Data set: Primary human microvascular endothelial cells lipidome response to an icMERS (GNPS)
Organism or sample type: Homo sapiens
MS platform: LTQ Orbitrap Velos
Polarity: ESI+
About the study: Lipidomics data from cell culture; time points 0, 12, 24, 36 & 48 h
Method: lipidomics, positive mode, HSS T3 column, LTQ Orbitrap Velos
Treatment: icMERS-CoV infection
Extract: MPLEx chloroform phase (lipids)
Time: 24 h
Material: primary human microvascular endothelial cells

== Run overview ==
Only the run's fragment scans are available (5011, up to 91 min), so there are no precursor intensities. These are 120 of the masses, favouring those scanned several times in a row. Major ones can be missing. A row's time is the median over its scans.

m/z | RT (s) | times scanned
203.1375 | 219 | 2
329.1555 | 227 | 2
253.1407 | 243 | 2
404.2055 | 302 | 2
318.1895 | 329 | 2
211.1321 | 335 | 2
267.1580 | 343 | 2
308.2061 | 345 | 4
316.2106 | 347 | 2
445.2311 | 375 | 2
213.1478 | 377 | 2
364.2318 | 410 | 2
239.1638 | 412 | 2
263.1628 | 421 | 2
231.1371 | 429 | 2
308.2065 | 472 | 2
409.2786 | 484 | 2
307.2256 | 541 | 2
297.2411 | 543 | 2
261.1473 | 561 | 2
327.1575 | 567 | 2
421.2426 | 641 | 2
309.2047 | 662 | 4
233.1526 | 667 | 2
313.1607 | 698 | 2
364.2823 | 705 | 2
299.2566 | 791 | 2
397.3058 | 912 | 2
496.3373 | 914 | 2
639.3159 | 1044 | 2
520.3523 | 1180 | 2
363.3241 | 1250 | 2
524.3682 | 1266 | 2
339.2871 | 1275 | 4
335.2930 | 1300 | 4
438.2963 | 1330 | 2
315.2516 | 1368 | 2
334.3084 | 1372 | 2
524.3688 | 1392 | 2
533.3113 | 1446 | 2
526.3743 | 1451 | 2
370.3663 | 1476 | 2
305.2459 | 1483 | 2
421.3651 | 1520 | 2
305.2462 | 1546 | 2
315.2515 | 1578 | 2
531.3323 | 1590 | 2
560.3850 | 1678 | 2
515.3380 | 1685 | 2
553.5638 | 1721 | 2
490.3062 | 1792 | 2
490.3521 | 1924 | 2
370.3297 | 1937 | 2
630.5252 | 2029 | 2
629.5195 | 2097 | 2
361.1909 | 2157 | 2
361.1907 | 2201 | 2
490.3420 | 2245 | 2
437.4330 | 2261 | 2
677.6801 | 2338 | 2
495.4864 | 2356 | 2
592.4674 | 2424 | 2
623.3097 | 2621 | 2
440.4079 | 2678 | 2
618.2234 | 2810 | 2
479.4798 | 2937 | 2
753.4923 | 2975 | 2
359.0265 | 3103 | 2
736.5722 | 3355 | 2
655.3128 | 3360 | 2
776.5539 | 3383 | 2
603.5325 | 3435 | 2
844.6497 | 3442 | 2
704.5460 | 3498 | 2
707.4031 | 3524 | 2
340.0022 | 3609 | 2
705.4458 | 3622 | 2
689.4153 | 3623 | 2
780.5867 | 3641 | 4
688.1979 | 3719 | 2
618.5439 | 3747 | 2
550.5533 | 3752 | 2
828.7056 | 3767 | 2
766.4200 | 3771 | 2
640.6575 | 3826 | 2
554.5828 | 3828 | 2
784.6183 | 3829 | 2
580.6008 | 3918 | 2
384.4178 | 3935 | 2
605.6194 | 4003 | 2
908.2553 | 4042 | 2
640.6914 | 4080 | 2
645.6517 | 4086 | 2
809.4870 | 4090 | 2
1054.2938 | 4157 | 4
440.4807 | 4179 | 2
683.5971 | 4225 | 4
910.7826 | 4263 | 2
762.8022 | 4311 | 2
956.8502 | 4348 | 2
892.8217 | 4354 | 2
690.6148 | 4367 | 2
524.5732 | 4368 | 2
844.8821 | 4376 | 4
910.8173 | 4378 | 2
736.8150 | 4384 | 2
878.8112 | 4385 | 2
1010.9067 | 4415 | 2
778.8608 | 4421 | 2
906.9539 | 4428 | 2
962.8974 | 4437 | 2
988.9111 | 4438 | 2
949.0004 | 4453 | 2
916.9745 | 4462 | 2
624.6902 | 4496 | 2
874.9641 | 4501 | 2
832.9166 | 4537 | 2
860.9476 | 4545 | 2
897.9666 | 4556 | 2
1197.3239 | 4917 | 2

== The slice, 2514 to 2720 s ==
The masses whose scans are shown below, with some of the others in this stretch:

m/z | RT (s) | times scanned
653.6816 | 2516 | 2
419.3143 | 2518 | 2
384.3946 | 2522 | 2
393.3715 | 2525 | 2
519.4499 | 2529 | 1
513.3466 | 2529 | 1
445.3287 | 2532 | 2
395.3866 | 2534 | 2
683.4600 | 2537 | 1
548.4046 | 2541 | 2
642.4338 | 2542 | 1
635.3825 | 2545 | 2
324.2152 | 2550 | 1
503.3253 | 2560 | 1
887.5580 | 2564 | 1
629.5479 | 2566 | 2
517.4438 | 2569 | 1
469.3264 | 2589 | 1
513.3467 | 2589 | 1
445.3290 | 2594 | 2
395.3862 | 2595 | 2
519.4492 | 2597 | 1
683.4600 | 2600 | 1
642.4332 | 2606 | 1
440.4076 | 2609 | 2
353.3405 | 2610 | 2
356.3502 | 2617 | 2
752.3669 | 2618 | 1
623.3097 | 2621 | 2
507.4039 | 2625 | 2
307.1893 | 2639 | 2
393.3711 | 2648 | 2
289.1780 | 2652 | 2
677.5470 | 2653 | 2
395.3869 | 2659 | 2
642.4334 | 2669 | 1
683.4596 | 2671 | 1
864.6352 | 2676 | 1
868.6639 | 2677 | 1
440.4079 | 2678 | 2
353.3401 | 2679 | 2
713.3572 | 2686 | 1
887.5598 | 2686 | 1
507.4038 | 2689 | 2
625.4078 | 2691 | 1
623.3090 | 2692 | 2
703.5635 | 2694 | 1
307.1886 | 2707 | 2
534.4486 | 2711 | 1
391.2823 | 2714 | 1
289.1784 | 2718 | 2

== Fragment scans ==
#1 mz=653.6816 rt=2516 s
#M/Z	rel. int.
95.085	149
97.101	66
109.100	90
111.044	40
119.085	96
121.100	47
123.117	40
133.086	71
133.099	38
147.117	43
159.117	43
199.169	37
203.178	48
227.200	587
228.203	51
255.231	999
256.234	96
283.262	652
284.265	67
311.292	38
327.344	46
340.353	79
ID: Small ions: 133.086 C6H13O3+, 119.085 C9H11+, 109.100 C8H13+, 97.101 C7H13+, 95.085 C7H11+.

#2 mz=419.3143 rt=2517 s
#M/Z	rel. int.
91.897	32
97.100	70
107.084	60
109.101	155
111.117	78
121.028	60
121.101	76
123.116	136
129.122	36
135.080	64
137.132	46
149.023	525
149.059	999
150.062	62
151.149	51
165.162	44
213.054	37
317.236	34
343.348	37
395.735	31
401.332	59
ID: Ion C26H43O4+, likely [M+H]+ of C26H42O4; structure open.
Peak formulas, by exact mass: m/z 149.059 C9H9O2+; m/z 149.023 C8H5O3+; m/z 137.132 C10H17+; m/z 135.080 C9H11O+; m/z 123.116 C9H15+; m/z 121.101 C9H13+; m/z 121.028 C7H5O2+; m/z 111.117 C8H15+; m/z 109.101 C8H13+; m/z 107.084 C8H11+; m/z 97.100 C7H13+

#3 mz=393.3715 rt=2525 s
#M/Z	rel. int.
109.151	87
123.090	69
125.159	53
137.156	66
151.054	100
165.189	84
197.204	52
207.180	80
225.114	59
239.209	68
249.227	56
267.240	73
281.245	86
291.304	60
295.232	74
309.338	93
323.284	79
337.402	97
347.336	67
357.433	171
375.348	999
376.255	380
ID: Tentative composition C26H49O2+. A better scan would help confirm this. Some main peaks are unassigned, so the spectrum may be mixed.

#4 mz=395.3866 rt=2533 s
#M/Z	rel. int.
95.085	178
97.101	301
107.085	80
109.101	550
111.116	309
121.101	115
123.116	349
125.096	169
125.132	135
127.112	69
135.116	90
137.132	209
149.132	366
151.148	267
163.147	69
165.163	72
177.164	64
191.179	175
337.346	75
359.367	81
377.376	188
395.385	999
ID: Ion C26H51O2+, likely [M+H]+ of C26H50O2; structure open.
Peak formulas, by exact mass: m/z 395.385 C26H51O2+ (precursor); m/z 377.376 C26H49O+; m/z 359.367 C26H47+; m/z 337.346 C23H45O+; m/z 191.179 C14H23+; m/z 177.164 C13H21+; m/z 165.163 C12H21+; m/z 163.147 C12H19+; m/z 151.148 C11H19+; m/z 149.132 C11H17+; m/z 137.132 C10H17+; m/z 135.116 C10H15+; m/z 127.112 C8H15O+; m/z 125.132 C9H17+; m/z 125.096 C8H13O+; m/z 123.116 C9H15+; m/z 121.101 C9H13+; m/z 111.116 C8H15+; m/z 109.101 C8H13+; m/z 107.085 C8H11+; m/z 97.101 C7H13+; m/z 95.085 C7H11+

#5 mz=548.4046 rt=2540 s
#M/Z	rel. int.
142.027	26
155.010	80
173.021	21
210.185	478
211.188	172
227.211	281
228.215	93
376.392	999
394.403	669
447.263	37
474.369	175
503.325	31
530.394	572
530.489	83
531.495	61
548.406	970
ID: Mass differences fit H2O to 530.394. Candidate ion formulas, none certain: C31H54N3O5+ 0.13; C34H55NNaO3+ 0.11. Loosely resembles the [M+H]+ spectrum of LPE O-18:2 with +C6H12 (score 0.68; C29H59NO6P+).

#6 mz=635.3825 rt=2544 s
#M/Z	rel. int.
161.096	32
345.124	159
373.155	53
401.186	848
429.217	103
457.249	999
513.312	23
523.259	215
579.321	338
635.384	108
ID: Mass differences fit C4H8 to 579.321. Candidate ion formulas, none certain: C39H56O5P+ 0.47.

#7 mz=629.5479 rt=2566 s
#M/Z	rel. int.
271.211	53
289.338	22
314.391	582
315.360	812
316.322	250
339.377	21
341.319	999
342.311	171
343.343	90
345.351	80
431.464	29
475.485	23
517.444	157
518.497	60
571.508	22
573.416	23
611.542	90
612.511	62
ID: Tentative composition C41H73O4+. Some main peaks are unassigned, so the spectrum may be mixed.

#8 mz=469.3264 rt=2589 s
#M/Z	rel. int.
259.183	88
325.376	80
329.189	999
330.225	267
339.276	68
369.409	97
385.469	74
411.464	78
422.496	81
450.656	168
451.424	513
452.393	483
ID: Tentative composition C28H46NaO4+. Another ion of the same compound would help confirm this.

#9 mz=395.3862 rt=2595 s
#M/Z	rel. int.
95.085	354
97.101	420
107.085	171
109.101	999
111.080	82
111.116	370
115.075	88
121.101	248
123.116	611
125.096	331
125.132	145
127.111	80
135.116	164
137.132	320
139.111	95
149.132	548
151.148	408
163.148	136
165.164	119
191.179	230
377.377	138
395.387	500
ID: Ion C26H51O2+, likely [M+H]+ of C26H50O2; structure open.
Peak formulas, by exact mass: m/z 395.387 C26H51O2+ (precursor); m/z 377.377 C26H49O+; m/z 191.179 C14H23+; m/z 165.164 C12H21+; m/z 163.148 C12H19+; m/z 151.148 C11H19+; m/z 149.132 C11H17+; m/z 139.111 C9H15O+; m/z 137.132 C10H17+; m/z 135.116 C10H15+; m/z 127.111 C8H15O+; m/z 125.132 C9H17+; m/z 125.096 C8H13O+; m/z 123.116 C9H15+; m/z 121.101 C9H13+; m/z 115.075 C6H11O2+; m/z 111.116 C8H15+; m/z 111.080 C7H11O+; m/z 109.101 C8H13+; m/z 107.085 C8H11+; m/z 97.101 C7H13+; m/z 95.085 C7H11+

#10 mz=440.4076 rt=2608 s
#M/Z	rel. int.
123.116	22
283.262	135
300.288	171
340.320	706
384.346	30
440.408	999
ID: Ion C27H54NO3+, likely [M+H]+ of C27H53NO3; structure open.
Possible structures for C27H53NO3 [M+H]+ (probability): CCCCCCCCCCCCCCCC(=O)OCCN1C(C)(C)CC(O)CC1(C)C (in silico) 0.20; not listed 0.80
Peak formulas, by exact mass: m/z 440.408 C27H54NO3+ (precursor); m/z 384.346 C23H46NO3+; m/z 340.320 C21H42NO2+; m/z 300.288 C18H38NO2+; m/z 283.262 C18H35O2+

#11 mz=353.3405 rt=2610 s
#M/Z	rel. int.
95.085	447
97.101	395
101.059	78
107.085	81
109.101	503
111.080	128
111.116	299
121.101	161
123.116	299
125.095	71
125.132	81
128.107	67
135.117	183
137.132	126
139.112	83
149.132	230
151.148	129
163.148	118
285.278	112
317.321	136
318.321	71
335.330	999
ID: Ion C23H45O2+, likely [M+H]+ of C23H44O2; structure open.
Peak formulas, by exact mass: m/z 335.330 C23H43O+; m/z 285.278 C18H37O2+; m/z 163.148 C12H19+; m/z 151.148 C11H19+; m/z 149.132 C11H17+; m/z 139.112 C9H15O+; m/z 137.132 C10H17+; m/z 135.117 C10H15+; m/z 125.132 C9H17+; m/z 125.095 C8H13O+; m/z 123.116 C9H15+; m/z 121.101 C9H13+; m/z 111.116 C8H15+; m/z 111.080 C7H11O+; m/z 109.101 C8H13+; m/z 107.085 C8H11+; m/z 101.059 C5H9O2+; m/z 97.101 C7H13+; m/z 95.085 C7H11+

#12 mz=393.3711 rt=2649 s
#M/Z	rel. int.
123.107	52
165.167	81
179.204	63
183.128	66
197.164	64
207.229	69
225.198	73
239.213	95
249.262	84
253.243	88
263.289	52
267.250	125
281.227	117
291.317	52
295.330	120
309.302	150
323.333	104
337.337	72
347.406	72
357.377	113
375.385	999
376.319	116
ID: Tentative composition C26H49O2+. A better scan would help confirm this. Some main peaks are unassigned, so the spectrum may be mixed.

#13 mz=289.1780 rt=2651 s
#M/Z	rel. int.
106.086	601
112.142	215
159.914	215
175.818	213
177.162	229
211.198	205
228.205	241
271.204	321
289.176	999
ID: Tentative composition C18H25O3+. A better scan would help confirm this.

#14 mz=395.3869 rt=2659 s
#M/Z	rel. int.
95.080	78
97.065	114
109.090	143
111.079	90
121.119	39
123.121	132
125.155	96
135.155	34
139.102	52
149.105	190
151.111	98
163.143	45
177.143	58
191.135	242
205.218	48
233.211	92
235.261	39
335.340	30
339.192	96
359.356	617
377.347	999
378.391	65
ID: Composition C26H51O2+; not identified further. A better scan would help confirm this. Some main peaks are unassigned, so the spectrum may be mixed.

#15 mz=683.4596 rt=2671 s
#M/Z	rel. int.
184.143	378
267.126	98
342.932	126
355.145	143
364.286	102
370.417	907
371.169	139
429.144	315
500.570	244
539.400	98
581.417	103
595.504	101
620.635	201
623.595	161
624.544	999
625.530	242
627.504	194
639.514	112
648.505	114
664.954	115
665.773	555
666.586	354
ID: Composition C40H63N2O7+; not identified further. Another ion of the same compound would help confirm this. Some main peaks are unassigned, so the spectrum may be mixed.

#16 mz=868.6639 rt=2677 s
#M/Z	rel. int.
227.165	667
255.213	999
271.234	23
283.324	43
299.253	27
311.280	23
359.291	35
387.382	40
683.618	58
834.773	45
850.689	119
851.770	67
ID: Tentative composition C46H94NO13+. A better scan would help confirm this.

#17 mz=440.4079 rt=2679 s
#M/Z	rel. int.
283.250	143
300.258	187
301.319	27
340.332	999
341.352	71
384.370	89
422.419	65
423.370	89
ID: Ion C27H54NO3+, likely [M+H]+ of C27H53NO3; structure open. A better scan would help confirm this.
Possible structures for C27H53NO3 [M+H]+ (probability): CCCCCCCCCCCCCCCC(=O)OCCN1C(C)(C)CC(O)CC1(C)C (in silico) 0.18; not listed 0.82

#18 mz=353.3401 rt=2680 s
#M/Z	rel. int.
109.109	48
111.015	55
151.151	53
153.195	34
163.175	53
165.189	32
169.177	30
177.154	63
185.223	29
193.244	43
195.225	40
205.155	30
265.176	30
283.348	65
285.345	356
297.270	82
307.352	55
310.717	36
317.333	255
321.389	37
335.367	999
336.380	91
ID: Composition C23H45O2+; not identified further. A better scan would help confirm this.

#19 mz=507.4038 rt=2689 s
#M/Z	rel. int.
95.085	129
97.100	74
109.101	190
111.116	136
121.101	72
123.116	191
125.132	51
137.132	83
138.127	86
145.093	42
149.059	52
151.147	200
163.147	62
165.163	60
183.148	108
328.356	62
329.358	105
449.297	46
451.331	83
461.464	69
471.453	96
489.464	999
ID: Small ions: 165.163 C12H21+, 163.147 C12H19+, 151.147 C11H19+, 138.127 C9H16N+, 137.132 C10H17+, 125.132 C9H17+, 123.116 C9H15+, 121.101 C9H13+, 111.116 C8H15+, 109.101 C8H13+, 97.100 C7H13+, 95.085 C7H11+.

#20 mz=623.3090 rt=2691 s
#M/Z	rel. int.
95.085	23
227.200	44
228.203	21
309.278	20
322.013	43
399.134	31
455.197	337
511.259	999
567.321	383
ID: Candidate ion formulas, none certain: C38H43N2O6+ 0.18.

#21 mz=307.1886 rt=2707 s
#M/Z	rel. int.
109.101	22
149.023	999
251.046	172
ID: Ion C18H27O4+, likely [M+H]+ of C18H26O4; structure open.
Peak formulas, by exact mass: m/z 149.023 C8H5O3+

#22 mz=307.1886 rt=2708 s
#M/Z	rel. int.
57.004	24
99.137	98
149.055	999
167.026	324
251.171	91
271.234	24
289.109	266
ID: Composition C18H27O4+; not identified further. A better scan would help confirm this. Some main peaks are unassigned, so the spectrum may be mixed.

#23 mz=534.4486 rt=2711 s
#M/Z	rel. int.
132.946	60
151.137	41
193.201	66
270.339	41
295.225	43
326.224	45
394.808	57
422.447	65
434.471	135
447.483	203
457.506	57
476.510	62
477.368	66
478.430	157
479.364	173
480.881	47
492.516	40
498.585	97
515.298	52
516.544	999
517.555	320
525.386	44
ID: Tentative composition C33H60NO4+. A better scan would help confirm this. Some main peaks are unassigned, so the spectrum may be mixed.

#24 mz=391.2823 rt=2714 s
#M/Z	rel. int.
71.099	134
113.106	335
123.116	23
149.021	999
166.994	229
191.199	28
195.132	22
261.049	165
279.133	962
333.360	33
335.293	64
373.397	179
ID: Tentative composition C24H39O4+. Some main peaks are unassigned, so the spectrum may be mixed.

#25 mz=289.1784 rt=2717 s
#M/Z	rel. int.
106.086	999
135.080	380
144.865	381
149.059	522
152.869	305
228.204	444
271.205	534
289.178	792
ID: Ion C18H25O3+, likely [M+H]+ of C18H24O3; structure open.

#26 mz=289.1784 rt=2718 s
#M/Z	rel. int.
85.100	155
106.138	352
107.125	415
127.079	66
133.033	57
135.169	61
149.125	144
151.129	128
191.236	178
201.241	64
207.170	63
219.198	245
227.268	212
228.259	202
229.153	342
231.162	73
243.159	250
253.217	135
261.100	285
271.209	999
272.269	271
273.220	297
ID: Tentative composition C18H25O3+. A better scan would help confirm this. Some main peaks are unassigned, so the spectrum may be mixed.

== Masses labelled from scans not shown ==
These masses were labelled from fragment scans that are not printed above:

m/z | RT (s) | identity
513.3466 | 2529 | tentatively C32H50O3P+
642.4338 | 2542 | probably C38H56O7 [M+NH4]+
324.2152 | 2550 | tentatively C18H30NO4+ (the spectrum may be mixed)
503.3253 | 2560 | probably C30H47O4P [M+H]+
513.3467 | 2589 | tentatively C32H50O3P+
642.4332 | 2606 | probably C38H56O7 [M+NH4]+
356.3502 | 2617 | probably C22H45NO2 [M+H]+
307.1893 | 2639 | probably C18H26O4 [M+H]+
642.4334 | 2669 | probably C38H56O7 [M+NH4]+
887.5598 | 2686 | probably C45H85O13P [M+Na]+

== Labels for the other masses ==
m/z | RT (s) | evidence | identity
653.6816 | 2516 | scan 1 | no label
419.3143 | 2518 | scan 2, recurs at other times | probably C26H42O4 [M+H]+ (perhaps background, or a peak's tail)
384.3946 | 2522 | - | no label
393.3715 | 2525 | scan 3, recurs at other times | tentatively C26H49O2+ (the spectrum may be mixed) (perhaps background, or a peak's tail)
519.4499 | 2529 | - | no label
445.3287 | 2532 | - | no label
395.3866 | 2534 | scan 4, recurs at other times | probably C26H50O2 [M+H]+ (perhaps background, or a peak's tail)
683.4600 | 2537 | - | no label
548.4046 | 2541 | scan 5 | no label
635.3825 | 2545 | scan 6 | no label
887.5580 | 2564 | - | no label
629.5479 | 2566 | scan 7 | tentatively C41H73O4+ (the spectrum may be mixed)
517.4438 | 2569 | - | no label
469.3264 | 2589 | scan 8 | tentatively C28H46NaO4+
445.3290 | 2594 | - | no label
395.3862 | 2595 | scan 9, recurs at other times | probably C26H50O2 [M+H]+ (perhaps background, or a peak's tail)
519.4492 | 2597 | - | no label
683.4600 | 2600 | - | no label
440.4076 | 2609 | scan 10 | probably C27H53NO3 [M+H]+
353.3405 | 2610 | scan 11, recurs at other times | probably C23H44O2 [M+H]+ (perhaps background, or a peak's tail)
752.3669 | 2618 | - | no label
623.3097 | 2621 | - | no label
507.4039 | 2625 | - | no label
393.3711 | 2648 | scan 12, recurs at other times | tentatively C26H49O2+ (the spectrum may be mixed) (perhaps background, or a peak's tail)
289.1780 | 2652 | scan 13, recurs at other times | tentatively C18H25O3+ (perhaps background, or a peak's tail)
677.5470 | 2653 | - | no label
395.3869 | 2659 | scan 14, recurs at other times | probably C26H51O2+ (the spectrum may be mixed) (perhaps background, or a peak's tail)
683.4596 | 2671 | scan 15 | probably C40H63N2O7+ (the spectrum may be mixed)
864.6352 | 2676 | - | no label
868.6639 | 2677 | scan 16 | tentatively C46H94NO13+
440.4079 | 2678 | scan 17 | probably C27H53NO3 [M+H]+
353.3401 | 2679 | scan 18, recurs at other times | probably C23H45O2+ (perhaps background, or a peak's tail)
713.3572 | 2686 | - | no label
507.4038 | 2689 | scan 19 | no label
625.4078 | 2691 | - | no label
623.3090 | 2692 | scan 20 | no label
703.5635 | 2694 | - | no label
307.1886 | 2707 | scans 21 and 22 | probably C18H26O4 [M+H]+
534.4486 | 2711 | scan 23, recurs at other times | tentatively C33H60NO4+ (the spectrum may be mixed) (perhaps background, or a peak's tail)
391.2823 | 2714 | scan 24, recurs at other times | tentatively C24H39O4+ (the spectrum may be mixed) (perhaps background, or a peak's tail)
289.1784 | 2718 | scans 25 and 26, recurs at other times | probably C18H24O3 [M+H]+ (perhaps background, or a peak's tail)